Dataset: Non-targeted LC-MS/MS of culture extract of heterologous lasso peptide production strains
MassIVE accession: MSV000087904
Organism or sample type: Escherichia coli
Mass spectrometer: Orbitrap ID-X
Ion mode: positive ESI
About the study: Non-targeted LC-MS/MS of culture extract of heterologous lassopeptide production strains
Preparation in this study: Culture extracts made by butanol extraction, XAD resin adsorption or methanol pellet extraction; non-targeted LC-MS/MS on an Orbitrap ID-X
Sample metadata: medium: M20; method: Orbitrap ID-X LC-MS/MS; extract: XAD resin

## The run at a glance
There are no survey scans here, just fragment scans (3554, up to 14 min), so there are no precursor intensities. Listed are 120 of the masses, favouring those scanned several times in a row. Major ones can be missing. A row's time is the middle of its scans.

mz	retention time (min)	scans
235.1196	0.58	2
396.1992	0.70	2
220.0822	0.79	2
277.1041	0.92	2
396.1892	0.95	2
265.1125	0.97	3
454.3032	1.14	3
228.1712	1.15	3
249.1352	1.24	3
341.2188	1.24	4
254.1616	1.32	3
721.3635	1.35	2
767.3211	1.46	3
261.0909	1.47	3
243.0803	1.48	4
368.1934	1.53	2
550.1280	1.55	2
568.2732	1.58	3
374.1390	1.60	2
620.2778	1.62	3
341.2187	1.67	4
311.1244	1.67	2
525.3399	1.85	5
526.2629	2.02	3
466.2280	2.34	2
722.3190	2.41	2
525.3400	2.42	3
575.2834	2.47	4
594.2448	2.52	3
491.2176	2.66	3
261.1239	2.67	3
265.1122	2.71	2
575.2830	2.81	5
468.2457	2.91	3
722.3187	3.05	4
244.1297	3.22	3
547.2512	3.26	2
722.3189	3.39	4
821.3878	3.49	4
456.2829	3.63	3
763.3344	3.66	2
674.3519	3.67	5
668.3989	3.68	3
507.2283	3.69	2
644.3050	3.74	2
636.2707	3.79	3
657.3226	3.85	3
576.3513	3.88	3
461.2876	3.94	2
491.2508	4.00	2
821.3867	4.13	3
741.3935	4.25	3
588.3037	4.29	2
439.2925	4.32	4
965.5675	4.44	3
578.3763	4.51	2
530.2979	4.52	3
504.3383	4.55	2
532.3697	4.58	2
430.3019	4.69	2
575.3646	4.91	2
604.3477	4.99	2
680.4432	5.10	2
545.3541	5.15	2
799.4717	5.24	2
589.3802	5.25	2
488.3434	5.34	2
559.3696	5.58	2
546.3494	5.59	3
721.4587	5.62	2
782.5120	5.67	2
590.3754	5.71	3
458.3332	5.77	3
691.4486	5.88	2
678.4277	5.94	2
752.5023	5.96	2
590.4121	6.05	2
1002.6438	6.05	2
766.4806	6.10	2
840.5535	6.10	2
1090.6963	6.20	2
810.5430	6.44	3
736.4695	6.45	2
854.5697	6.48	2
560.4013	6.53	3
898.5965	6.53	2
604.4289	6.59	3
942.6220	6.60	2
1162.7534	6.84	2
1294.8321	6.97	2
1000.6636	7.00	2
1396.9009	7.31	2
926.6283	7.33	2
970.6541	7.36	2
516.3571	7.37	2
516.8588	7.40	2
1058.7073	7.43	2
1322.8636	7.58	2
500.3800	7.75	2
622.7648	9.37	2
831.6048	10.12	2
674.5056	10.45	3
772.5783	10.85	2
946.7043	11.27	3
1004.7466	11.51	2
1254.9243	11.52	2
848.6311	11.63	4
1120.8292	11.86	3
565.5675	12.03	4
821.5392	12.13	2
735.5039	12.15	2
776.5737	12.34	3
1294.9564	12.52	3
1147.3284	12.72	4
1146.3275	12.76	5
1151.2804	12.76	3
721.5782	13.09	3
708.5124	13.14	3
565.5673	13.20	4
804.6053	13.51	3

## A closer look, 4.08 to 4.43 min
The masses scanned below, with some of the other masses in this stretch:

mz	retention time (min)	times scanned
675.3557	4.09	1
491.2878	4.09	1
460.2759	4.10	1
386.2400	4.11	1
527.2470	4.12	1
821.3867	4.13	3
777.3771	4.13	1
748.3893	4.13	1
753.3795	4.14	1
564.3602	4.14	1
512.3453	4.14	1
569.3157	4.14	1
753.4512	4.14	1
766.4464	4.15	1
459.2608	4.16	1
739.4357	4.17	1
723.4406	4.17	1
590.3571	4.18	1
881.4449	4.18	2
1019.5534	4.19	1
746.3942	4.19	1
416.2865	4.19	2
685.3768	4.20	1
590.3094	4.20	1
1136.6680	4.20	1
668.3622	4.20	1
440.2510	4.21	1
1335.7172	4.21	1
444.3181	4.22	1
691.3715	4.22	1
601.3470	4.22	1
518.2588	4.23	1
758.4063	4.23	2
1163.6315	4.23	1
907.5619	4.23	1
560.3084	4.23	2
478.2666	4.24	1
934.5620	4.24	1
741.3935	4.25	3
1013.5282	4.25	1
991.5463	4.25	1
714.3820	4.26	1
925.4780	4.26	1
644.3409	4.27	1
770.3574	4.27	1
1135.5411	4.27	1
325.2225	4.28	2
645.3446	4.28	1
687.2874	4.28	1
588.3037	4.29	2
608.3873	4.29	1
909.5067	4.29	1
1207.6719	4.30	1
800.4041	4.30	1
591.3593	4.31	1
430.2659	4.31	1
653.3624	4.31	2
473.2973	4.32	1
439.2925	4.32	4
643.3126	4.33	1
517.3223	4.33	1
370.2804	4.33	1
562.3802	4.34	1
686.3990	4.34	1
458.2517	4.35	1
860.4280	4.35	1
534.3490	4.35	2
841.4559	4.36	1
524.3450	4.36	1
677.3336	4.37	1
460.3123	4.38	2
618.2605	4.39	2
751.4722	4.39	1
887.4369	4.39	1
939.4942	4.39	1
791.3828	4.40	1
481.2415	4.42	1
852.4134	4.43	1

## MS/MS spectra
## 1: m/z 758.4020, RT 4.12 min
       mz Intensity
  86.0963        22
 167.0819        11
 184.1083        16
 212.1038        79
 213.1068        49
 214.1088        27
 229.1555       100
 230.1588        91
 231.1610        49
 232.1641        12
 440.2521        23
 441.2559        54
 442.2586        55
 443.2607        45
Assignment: Low-mass fragments fit 167.0819 C8H11N2O2+, 86.0963 C5H12N+. Commonly read as 86.0963 (leucine or isoleucine immonium), though other structures fit.

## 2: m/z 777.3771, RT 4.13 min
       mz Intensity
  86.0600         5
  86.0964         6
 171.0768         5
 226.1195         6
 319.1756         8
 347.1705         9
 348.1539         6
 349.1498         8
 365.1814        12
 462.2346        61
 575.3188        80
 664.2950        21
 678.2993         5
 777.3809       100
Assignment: Low-mass fragments fit 171.0768 C7H11N2O3+, 86.0964 C5H12N+, 86.0600 C4H8NO+.

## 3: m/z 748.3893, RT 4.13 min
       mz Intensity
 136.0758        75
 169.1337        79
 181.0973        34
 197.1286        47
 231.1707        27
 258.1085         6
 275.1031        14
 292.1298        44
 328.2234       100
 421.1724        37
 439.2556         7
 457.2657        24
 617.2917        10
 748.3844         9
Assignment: [M+H]+ of C35H53N7O11; a weak lead is CC(C)CC(NC(=O)C(NC(=O)C1CCCN1C(=O)C(CCC(=O)O)NC(=O)C(CCC(N)=O)NC(=O)C(N)Cc1ccc(O)cc1)C(C)C)C(=O)O or something close to it. (p = 0.52). Likely class: Carboxylic acids and derivatives.
Chance of each structure for C35H53N7O11 [M+H]+:
  CC(C)CC(NC(=O)C(NC(=O)C1CCCN1C(=O)C(CCC(=O)O)NC(=O)C(CCC(N)=O)NC(=O)C(N)Cc1ccc(O)cc1)C(C)C)C(=O)O, p=0.37
  none of these, p=0.63
Peak formulas, by exact mass:
  136.0758 = C8H10NO+
  169.1337 = C9H17N2O+
  181.0973 = C9H13N2O2+
  197.1286 = C10H17N2O2+
  231.1707 = C11H23N2O3+
  258.1085 = C10H16N3O5+
  421.1724 = C19H25N4O7+
  617.2917 = C29H41N6O9+
  748.3844 = C35H54N7O11+ (precursor)

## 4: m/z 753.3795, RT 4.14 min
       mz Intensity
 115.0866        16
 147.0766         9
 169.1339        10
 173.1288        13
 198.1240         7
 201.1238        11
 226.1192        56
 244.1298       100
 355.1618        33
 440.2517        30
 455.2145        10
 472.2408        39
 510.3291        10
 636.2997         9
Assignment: Ion C33H53N8O12+, likely [M+H]+ of C33H52N8O12; structure open. (p = 0.82).
Peak formulas, by exact mass:
  115.0866 = C5H11N2O+
  147.0766 = C5H11N2O3+
  169.1339 = C9H17N2O+
  173.1288 = C8H17N2O2+
  198.1240 = C9H16N3O2+
  201.1238 = C9H17N2O3+
  226.1192 = C10H16N3O3+
  440.2517 = C20H34N5O6+

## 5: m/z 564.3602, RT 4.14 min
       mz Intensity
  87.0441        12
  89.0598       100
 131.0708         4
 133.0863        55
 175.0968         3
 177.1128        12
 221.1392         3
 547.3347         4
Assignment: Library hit: dodecaethylene glycol; C24H50O13; [M+NH4]+; OCCOCCOCCOCCOCCOCCOCCOCCOCCOCCOCCOCCO.
Peak formulas, by exact mass:
  87.0441 = C4H7O2+
  89.0598 = C4H9O2+ (piece *CCOCCO)
  131.0708 = C6H11O3+
  175.0968 = C8H15O4+
  177.1128 = C8H17O4+ (piece *CCOCCOCCOCCO)
  221.1392 = C10H21O5+ (piece *CCOCCOCCOCCOCCO)
  547.3347 = C24H51O13+ (loss of NH3)

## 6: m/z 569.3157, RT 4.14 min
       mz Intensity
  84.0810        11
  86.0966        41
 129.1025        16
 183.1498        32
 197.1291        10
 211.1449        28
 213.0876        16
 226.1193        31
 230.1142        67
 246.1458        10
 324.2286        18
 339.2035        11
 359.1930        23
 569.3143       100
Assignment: Appears at about the same time as scan 5, and together they fit one molecule, C24H50O13, as [M+NH4]+ there and [M+Na]+ here. From this scan alone: Low-mass fragments fit 129.1025 C6H13N2O+, 86.0966 C5H12N+, 84.0810 C5H10N+. Commonly read as 86.0966 (leucine or isoleucine immonium), 84.0810 (lysine or pipecolate immonium), though other structures fit.

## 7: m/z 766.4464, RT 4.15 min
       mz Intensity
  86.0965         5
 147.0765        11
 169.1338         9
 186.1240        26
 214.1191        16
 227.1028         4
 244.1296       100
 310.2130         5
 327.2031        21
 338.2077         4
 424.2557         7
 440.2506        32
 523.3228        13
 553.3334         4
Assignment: Ion C35H60N9O10+, likely [M+H]+ of C35H59N9O10; structure open. (p = 0.82).
Peak formulas, by exact mass:
  86.0965 = C5H12N+
  147.0765 = C5H11N2O3+
  169.1338 = C9H17N2O+
  186.1240 = C8H16N3O2+
  214.1191 = C9H16N3O3+
  227.1028 = C10H15N2O4+
  244.1296 = C10H18N3O4+
  310.2130 = C16H28N3O3+

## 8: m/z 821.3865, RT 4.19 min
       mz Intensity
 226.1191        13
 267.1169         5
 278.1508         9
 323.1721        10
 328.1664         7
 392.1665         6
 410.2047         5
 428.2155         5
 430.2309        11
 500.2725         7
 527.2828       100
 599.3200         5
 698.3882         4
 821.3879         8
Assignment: Ion C37H57N8O11S+, likely [M+H]+ of C37H56N8O11S; structure open. This scan alone may not settle the call. (p = 0.71).
Chance of each structure for C37H56N8O11S [M+H]+:
  CC(C)C(NC(=O)C(CO)NC(=O)C(CCC(N)=O)NC(=O)C1CCCN1C(=O)C1CCCN1C(=O)C(Cc1ccccc1)NC(=O)C(N)CCS(C)=O)C(=O)O (in silico), p=0.10
  none of these, p=0.90
Peak formulas, by exact mass:
  226.1191 = C10H16N3O3+
  278.1508 = C14H20N3O3+
  410.2047 = C18H28N5O6+
  698.3882 = C35H52N7O8+
  821.3879 = C37H57N8O11S+ (precursor)

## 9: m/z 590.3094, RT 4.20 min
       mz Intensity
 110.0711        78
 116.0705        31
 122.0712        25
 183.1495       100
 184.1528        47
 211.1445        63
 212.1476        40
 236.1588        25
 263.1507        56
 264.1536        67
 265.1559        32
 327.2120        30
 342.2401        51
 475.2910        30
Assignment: Low-mass fragments fit 122.0712 C6H8N3+, 116.0705 C5H10NO2+, 110.0711 C5H8N3+. Commonly read as 110.0711 (histidine immonium), though other structures fit.

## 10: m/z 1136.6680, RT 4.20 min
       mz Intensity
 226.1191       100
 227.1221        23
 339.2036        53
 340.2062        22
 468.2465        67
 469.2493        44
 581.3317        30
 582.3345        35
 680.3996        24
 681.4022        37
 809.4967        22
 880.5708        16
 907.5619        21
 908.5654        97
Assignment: Unknown.

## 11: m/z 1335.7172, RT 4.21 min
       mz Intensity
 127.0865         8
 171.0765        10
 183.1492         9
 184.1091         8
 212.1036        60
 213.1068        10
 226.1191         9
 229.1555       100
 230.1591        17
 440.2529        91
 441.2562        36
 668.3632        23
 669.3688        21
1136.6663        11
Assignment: Tentative composition C60H99N14O20+. (p = 0.65).
Peak formulas, by exact mass:
  127.0865 = C6H11N2O+
  171.0765 = C7H11N2O3+
  183.1492 = C10H19N2O+
  184.1091 = C8H14N3O2+
  212.1036 = C9H14N3O3+
  226.1191 = C10H16N3O3+
  229.1555 = C11H21N2O3+
  440.2529 = C21H30N9O2+

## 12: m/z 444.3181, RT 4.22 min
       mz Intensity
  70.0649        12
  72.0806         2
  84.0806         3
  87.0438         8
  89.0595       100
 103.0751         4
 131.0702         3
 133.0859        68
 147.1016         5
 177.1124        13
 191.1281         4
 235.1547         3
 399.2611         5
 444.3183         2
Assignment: Tentative composition C20H46NO9+. (p = 0.56).
Peak formulas, by exact mass:
  70.0649 = C4H8N+
  87.0438 = C4H7O2+
  89.0595 = C4H9O2+
  147.1016 = C7H15O3+
  177.1124 = C8H17O4+
  444.3183 = C20H46NO9+ (precursor)

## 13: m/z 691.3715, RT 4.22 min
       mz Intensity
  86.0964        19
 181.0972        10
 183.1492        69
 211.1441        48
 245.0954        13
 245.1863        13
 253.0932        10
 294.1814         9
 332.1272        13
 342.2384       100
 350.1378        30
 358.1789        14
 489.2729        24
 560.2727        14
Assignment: Low-mass fragments fit 86.0964 C5H12N+. Commonly read as 86.0964 (leucine or isoleucine immonium), though other structures fit.

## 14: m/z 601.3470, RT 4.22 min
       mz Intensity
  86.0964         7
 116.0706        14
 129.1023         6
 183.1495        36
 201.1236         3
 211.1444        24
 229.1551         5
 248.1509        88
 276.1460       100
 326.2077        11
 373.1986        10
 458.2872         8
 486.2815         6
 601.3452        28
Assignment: Low-mass fragments fit 129.1023 C6H13N2O+, 116.0706 C5H10NO2+, 86.0964 C5H12N+.

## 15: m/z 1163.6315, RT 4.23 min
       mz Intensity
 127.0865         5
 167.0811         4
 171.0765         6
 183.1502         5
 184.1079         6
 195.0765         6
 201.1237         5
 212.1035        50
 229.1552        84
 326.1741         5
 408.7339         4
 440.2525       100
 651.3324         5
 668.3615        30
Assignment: Low-mass fragments fit 171.0765 C7H11N2O3+, 127.0865 C6H11N2O+.

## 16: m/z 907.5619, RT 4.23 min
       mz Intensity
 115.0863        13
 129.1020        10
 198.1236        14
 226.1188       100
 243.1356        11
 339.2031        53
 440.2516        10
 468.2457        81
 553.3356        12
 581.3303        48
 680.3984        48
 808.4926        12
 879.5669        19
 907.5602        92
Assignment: Ion C43H75N10O11+, likely [M+H]+ of C43H74N10O11; structure open. (p = 0.78). Likely class: Carboxylic acids and derivatives.
Peak formulas, by exact mass:
  115.0863 = C5H11N2O+
  129.1020 = C6H13N2O+
  198.1236 = C9H16N3O2+
  226.1188 = C10H16N3O3+
  243.1356 = C12H15N6+
  808.4926 = C38H66N9O10+ (loss of C5H9NO)
  879.5669 = C42H75N10O10+ (loss of CO)
  907.5602 = C43H75N10O11+ (precursor)

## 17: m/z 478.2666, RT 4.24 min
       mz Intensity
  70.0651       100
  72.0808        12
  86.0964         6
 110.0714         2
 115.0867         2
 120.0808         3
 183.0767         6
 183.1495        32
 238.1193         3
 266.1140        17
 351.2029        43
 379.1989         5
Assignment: Tentative composition C23H36N5O6+. (p = 0.51).
Peak formulas, by exact mass:
  70.0651 = C4H8N+
  72.0808 = C4H10N+
  86.0964 = C5H12N+
  183.0767 = C8H11N2O3+
  183.1495 = C10H19N2O+
  266.1140 = C12H16N3O4+
  351.2029 = C17H27N4O4+

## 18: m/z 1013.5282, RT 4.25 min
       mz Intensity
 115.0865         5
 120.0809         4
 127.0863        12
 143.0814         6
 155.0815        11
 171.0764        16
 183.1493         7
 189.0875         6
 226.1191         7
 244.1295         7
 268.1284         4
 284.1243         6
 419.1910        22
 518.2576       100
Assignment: Ion C46H74N10NaO14+, likely [2M+Na]+ of C23H37N5O7; structure open. (p = 0.88). Likely class: Polypeptides. Another ion of the same compound would help confirm this.
Peak formulas, by exact mass:
  115.0865 = C5H11N2O+
  120.0809 = C8H10N+
  127.0863 = C6H11N2O+
  143.0814 = C6H11N2O2+
  155.0815 = C7H11N2O2+
  171.0764 = C7H11N2O3+
  183.1493 = C10H19N2O+
  226.1191 = C10H16N3O3+
  244.1295 = C10H18N3O4+
  284.1243 = C12H18N3O5+

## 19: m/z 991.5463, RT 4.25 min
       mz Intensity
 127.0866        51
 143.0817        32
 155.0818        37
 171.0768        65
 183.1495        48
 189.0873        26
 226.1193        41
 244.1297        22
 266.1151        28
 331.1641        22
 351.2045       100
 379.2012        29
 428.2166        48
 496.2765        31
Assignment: Appears at about the same time as scan 18, and the two masses fit one molecule, C23H37N5O7, as [2M+Na]+ there and [2M+H]+ here. The ion is then C46H75N10O14+.
Peak formulas, by exact mass:
  127.0866 = C6H11N2O+
  143.0817 = C6H11N2O2+
  155.0818 = C7H11N2O2+
  171.0768 = C7H11N2O3+
  183.1495 = C10H19N2O+
  189.0873 = C7H13N2O4+
  226.1193 = C10H16N3O3+
  266.1151 = C13H12N7+
  331.1641 = C16H21N5O3+•
  351.2045 = C18H23N8+

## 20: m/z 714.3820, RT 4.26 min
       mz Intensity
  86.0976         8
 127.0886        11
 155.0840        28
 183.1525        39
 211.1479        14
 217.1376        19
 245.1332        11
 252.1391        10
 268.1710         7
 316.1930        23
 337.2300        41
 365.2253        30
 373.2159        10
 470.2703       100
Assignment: Ion C35H52N7O9+, likely [M+H]+ of C35H51N7O9; structure open. (p = 0.87). Likely class: Polypeptides. This scan alone may not settle the call.
Chance of each structure for C35H51N7O9 [M+H]+:
  CCC(C)C(NC(=O)C1CCCN1C(=O)CNC(=O)C1CCCN1C(=O)C(Cc1ccccc1)NC(=O)C1CCCN1)C(=O)NC(CO)C(=O)O (in silico), p=0.11
  none of these, p=0.89
Peak formulas, by exact mass:
  211.1479 = C16H19+
  245.1332 = C19H17+
  252.1391 = C17H18NO+
  316.1930 = C8H26N7O6+
  365.2253 = C28H29+
  373.2159 = C26H29O2+
  470.2703 = C31H36NO3+

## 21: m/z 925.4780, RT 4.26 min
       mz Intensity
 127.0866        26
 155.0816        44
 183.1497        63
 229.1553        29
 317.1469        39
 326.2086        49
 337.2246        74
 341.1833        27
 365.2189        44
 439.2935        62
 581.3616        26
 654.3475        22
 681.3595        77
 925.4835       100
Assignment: Low-mass fragments fit 155.0816 C7H11N2O2+, 127.0866 C6H11N2O+.

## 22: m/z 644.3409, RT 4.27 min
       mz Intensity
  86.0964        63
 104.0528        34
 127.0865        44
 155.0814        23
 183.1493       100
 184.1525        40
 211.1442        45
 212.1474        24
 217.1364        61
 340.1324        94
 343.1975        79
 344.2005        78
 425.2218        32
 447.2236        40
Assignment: Ion C31H46N7O8+, likely [M+H]+ of C31H45N7O8; structure open. This scan alone may not settle the call. (p = 0.82).
Peak formulas, by exact mass:
  86.0964 = C5H12N+
  127.0865 = C6H11N2O+
  155.0814 = C7H11N2O2+
  183.1493 = C10H19N2O+
  211.1442 = C11H19N2O2+
  343.1975 = C15H27N4O5+
  344.2005 = C24H26NO+
  425.2218 = C28H29N2O2+
  447.2236 = C22H31N4O6+

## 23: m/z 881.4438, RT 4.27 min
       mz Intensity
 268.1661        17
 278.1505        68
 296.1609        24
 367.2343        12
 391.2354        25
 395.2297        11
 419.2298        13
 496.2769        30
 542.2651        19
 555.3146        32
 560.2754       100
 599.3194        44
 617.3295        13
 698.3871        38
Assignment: Unknown.

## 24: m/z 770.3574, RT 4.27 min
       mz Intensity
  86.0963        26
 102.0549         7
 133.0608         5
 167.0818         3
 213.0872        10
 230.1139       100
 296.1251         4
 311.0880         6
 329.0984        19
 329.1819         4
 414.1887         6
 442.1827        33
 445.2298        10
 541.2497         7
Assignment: Ion C33H52N7O14+, likely [M+H]+ of C33H51N7O14; structure open. (p = 0.76). Likely class: Carboxylic acids and derivatives.
Peak formulas, by exact mass:
  86.0963 = C5H12N+
  102.0549 = C4H8NO2+
  133.0608 = C4H9N2O3+
  213.0872 = C9H13N2O4+
  230.1139 = C9H16N3O4+

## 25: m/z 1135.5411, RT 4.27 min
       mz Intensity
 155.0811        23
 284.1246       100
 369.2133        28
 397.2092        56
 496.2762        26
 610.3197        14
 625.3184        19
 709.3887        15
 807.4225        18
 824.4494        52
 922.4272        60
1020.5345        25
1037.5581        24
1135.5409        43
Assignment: No confident match or formula.

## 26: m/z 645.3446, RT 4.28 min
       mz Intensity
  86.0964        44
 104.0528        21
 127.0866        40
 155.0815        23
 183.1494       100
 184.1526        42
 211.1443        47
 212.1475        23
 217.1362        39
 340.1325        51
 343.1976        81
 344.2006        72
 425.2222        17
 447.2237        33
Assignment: Ion C31H46N7O8+, likely [M+H]+ of C31H45N7O8; structure open. The selected precursor is its M+1 isotope peak. (p = 0.72)

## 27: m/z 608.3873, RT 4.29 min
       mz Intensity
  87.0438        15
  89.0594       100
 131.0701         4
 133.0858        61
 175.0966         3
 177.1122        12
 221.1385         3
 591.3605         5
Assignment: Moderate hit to HO-PEG13-OH, C(COCCOCCOCCOCCO)OCCOCCOCCOCCOCCOCCOCCOCCO; C26H54O14 as [M+NH4]+. The formula is firmer than the structure.
Peak formulas, by exact mass:
  87.0438 = C4H7O2+
  89.0594 = C4H9O2+
  177.1122 = C8H17O4+
  221.1385 = C10H21O5+

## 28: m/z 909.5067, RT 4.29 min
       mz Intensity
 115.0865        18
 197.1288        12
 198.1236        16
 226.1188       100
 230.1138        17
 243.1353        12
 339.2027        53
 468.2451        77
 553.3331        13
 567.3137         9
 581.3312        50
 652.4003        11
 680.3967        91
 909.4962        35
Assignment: Low-mass fragments fit 115.0865 C5H11N2O+.

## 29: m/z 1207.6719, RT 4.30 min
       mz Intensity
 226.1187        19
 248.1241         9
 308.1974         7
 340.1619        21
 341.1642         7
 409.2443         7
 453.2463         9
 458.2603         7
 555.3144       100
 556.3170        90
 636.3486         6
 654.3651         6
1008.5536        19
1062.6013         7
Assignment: Tentative composition C54H91N14O17+. Much of the strong signal is not assigned to this ion.

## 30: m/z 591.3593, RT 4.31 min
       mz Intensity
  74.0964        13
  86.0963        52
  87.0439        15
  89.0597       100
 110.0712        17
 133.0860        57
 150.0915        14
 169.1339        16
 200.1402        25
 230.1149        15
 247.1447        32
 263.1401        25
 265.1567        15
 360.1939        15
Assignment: Appears at about the same time as scan 27, and together they fit one molecule, C26H54O14, as [M+NH4]+ there and [M+H]+ here. From this scan alone: Low-mass fragments fit 169.1339 C9H17N2O+, 150.0915 C9H12NO+, 110.0712 C5H8N3+, 89.0597 C4H9O2+, 87.0439 C4H7O2+, 86.0963 C5H12N+, 74.0964 C4H12N+. Commonly read as 110.0712 (histidine immonium), 89.0597 (polyethylene glycol unit), 86.0963 (leucine or isoleucine immonium), though other structures fit.

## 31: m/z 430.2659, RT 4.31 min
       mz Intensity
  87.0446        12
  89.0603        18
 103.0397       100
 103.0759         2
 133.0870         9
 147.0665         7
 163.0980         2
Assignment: [M+NH4]+ of C18H36O10; best candidate, uncertain: CCOC(=O)COCCOCCOCCOCCOCCOCCOCCO. This scan alone may not settle the call. (p = 0.62).
Chance of each structure for C18H36O10 [M+NH4]+:
  CCOC(=O)COCCOCCOCCOCCOCCOCCOCCO, p=0.62
  COC(=O)CCOCCOCCOCCOCCOCCOCCOCCO, p=0.04
  none of these, p=0.34
Peak formulas, by exact mass:
  87.0446 = C4H7O2+
  89.0603 = C4H9O2+
  103.0397 = C4H7O3+

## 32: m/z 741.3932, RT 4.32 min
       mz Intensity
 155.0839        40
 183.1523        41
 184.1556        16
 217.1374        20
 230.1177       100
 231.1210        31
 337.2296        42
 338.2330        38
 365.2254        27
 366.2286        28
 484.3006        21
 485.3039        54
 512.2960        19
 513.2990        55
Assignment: Ion C36H53N8O9+, likely [M+H]+ of C36H52N8O9; structure open. (p = 0.85).
Chance of each structure for C36H52N8O9 [M+H]+:
  CCC(C)C(NC(=O)C1CCCN1C(=O)CNC(=O)C1CCCN1C(=O)C(N)Cc1ccccc1)C(=O)N1CCCC1C(=O)NC(CC(N)=O)C(=O)O, p=0.47
  none of these, p=0.53
Peak formulas, by exact mass:
  230.1177 = C14H16NO2+
  337.2296 = C11H29N8O4+
  512.2960 = C25H42N3O8+

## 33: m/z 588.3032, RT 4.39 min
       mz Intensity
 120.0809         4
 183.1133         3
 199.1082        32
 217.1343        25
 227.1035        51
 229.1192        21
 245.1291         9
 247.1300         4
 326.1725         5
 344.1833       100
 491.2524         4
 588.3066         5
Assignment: Ion C29H42N5O8+, likely [M+H]+ of C29H41N5O8; structure open. (p = 0.99). Likely class: Polypeptides.
Chance of each structure for C29H41N5O8 [M+H]+:
  CC(C)C(NC(=O)C(CCC(=O)O)NC(=O)C1CCCN1C(=O)C(Cc1ccccc1)NC(=O)C1CCCN1)C(=O)O (in silico), p=0.18
  CC(C)C(NC(=O)C(CCC(=O)O)NC(=O)C1CCCN1C(=O)C1CCCN1C(=O)C(N)Cc1ccccc1)C(=O)O (in silico), p=0.03
  none of these, p=0.79
Peak formulas, by exact mass:
  120.0809 = C8H10N+
  199.1082 = C9H15N2O3+
  217.1343 = C13H17N2O+
  227.1035 = C10H15N2O4+
  229.1192 = C10H17N2O4+
  245.1291 = C14H17N2O2+
  588.3066 = C29H42N5O8+ (precursor)

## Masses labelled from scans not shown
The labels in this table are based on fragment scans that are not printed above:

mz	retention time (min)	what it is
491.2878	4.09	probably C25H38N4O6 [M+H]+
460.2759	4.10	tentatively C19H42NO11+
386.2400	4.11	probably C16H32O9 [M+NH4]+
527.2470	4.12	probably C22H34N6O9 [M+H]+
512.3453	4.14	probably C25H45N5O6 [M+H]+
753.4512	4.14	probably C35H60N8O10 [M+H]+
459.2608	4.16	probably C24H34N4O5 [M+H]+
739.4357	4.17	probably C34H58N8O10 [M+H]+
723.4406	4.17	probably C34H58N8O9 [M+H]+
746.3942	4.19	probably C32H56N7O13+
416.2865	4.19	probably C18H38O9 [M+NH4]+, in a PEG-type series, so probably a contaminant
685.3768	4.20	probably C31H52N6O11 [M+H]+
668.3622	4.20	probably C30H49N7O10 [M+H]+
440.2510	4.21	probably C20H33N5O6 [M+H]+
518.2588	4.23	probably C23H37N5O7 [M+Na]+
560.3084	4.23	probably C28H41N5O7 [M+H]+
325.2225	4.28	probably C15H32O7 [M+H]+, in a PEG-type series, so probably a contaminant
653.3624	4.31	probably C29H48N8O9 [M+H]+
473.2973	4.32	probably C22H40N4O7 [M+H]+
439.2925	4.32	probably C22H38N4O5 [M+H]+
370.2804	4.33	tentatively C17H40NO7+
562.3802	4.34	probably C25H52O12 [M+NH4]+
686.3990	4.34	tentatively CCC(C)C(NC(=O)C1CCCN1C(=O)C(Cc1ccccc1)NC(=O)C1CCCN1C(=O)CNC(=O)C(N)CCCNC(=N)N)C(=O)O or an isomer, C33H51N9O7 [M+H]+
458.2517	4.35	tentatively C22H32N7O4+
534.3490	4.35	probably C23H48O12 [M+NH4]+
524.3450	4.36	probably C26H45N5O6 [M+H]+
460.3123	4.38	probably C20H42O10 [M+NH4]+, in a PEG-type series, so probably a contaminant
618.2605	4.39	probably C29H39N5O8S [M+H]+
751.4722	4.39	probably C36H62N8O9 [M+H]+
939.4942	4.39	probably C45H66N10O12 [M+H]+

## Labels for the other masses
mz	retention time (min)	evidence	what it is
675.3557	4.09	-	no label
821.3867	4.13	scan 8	probably C37H56N8O11S [M+H]+
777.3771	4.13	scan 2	no label
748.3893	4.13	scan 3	tentatively CC(C)CC(NC(=O)C(NC(=O)C1CCCN1C(=O)C(CCC(=O)O)NC(=O)C(CCC(N)=O)NC(=O)C(N)Cc1ccc(O)cc1)C(C)C)C(=O)O or an isomer, C35H53N7O11 [M+H]+
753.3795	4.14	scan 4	probably C33H52N8O12 [M+H]+
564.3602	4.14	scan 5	putatively dodecaethylene glycol, C24H50O13 [M+NH4]+, usually a lab contaminant
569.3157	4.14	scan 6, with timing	probably [M+Na]+ of the molecule that gives 564.3602 (putatively dodecaethylene glycol), usually a lab contaminant
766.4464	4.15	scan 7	probably C35H59N9O10 [M+H]+
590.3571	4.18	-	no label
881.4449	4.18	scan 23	no label
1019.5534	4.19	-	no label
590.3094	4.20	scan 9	no label
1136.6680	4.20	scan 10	no label
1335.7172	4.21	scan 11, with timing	probably [2M+H]+ of the molecule that gives 668.3622 (C30H49N7O10)
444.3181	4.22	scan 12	tentatively C20H46NO9+
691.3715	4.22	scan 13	no label
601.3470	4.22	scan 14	no label
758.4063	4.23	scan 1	no label
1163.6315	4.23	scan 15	no label
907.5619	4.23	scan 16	probably C43H74N10O11 [M+H]+
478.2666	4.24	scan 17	tentatively C23H36N5O6+
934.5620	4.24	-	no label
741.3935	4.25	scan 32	probably C36H52N8O9 [M+H]+
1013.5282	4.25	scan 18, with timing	probably [2M+Na]+ of the molecule that gives 518.2588 (C23H37N5O7)
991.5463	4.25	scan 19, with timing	probably [2M+H]+ of the molecule that gives 518.2588 (C23H37N5O7)
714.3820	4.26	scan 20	probably C35H51N7O9 [M+H]+
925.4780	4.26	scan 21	no label
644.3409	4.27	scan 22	probably C31H45N7O8 [M+H]+
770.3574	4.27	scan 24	probably C33H51N7O14 [M+H]+
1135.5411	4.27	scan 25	no label
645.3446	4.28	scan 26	perhaps an isotope peak of C31H46N7O8+
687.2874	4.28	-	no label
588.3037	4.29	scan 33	probably C29H41N5O8 [M+H]+
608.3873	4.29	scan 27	tentatively HO-PEG13-OH or an isomer, C26H54O14 [M+NH4]+, usually a lab contaminant
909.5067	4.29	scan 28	no label
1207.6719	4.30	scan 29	tentatively C54H91N14O17+ (the spectrum may be mixed)
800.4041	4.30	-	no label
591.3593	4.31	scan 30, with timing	probably [M+H]+ of the molecule that gives 608.3873 (tentatively HO-PEG13-OH or an isomer), usually a lab contaminant
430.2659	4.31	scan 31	tentatively CCOC(=O)COCCOCCOCCOCCOCCOCCOCCO, C18H36O10 [M+NH4]+, usually a lab contaminant
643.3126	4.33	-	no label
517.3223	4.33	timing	probably [M+H]+ of the molecule that gives 534.3490 (C23H48O12)
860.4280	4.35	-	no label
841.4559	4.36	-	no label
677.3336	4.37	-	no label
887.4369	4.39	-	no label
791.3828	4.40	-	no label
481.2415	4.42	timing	probably [M+K]+ of the molecule that gives 460.3123 (C20H42O10), in a PEG-type series, so probably a contaminant
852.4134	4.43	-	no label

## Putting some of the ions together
- At 4.14 min, 2 masses probably come from one molecule, putatively dodecaethylene glycol (C24H50O13), usually a lab contaminant: 564.3602 [M+NH4]+ and 569.3157 [M+Na]+.
- At 4.20 min, 2 masses probably come from one molecule, C30H49N7O10: 668.3622 [M+H]+ and 1335.7172 [2M+H]+.
- At 4.23 min, 3 masses probably come from one molecule, C23H37N5O7: 518.2588 [M+Na]+, 991.5463 [2M+H]+ and 1013.5282 [2M+Na]+.
- At 4.29 min, 2 masses probably come from one molecule, tentatively HO-PEG13-OH or an isomer (C26H54O14), usually a lab contaminant: 608.3873 [M+NH4]+ and 591.3593 [M+H]+.
- At 4.35 min, 2 masses probably come from one molecule, C23H48O12: 534.3490 [M+NH4]+ and 517.3223 [M+H]+.
- At 4.38 min, 2 masses probably come from one molecule, C20H42O10, in a PEG-type series, so probably a contaminant: 460.3123 [M+NH4]+ and 481.2415 [M+K]+.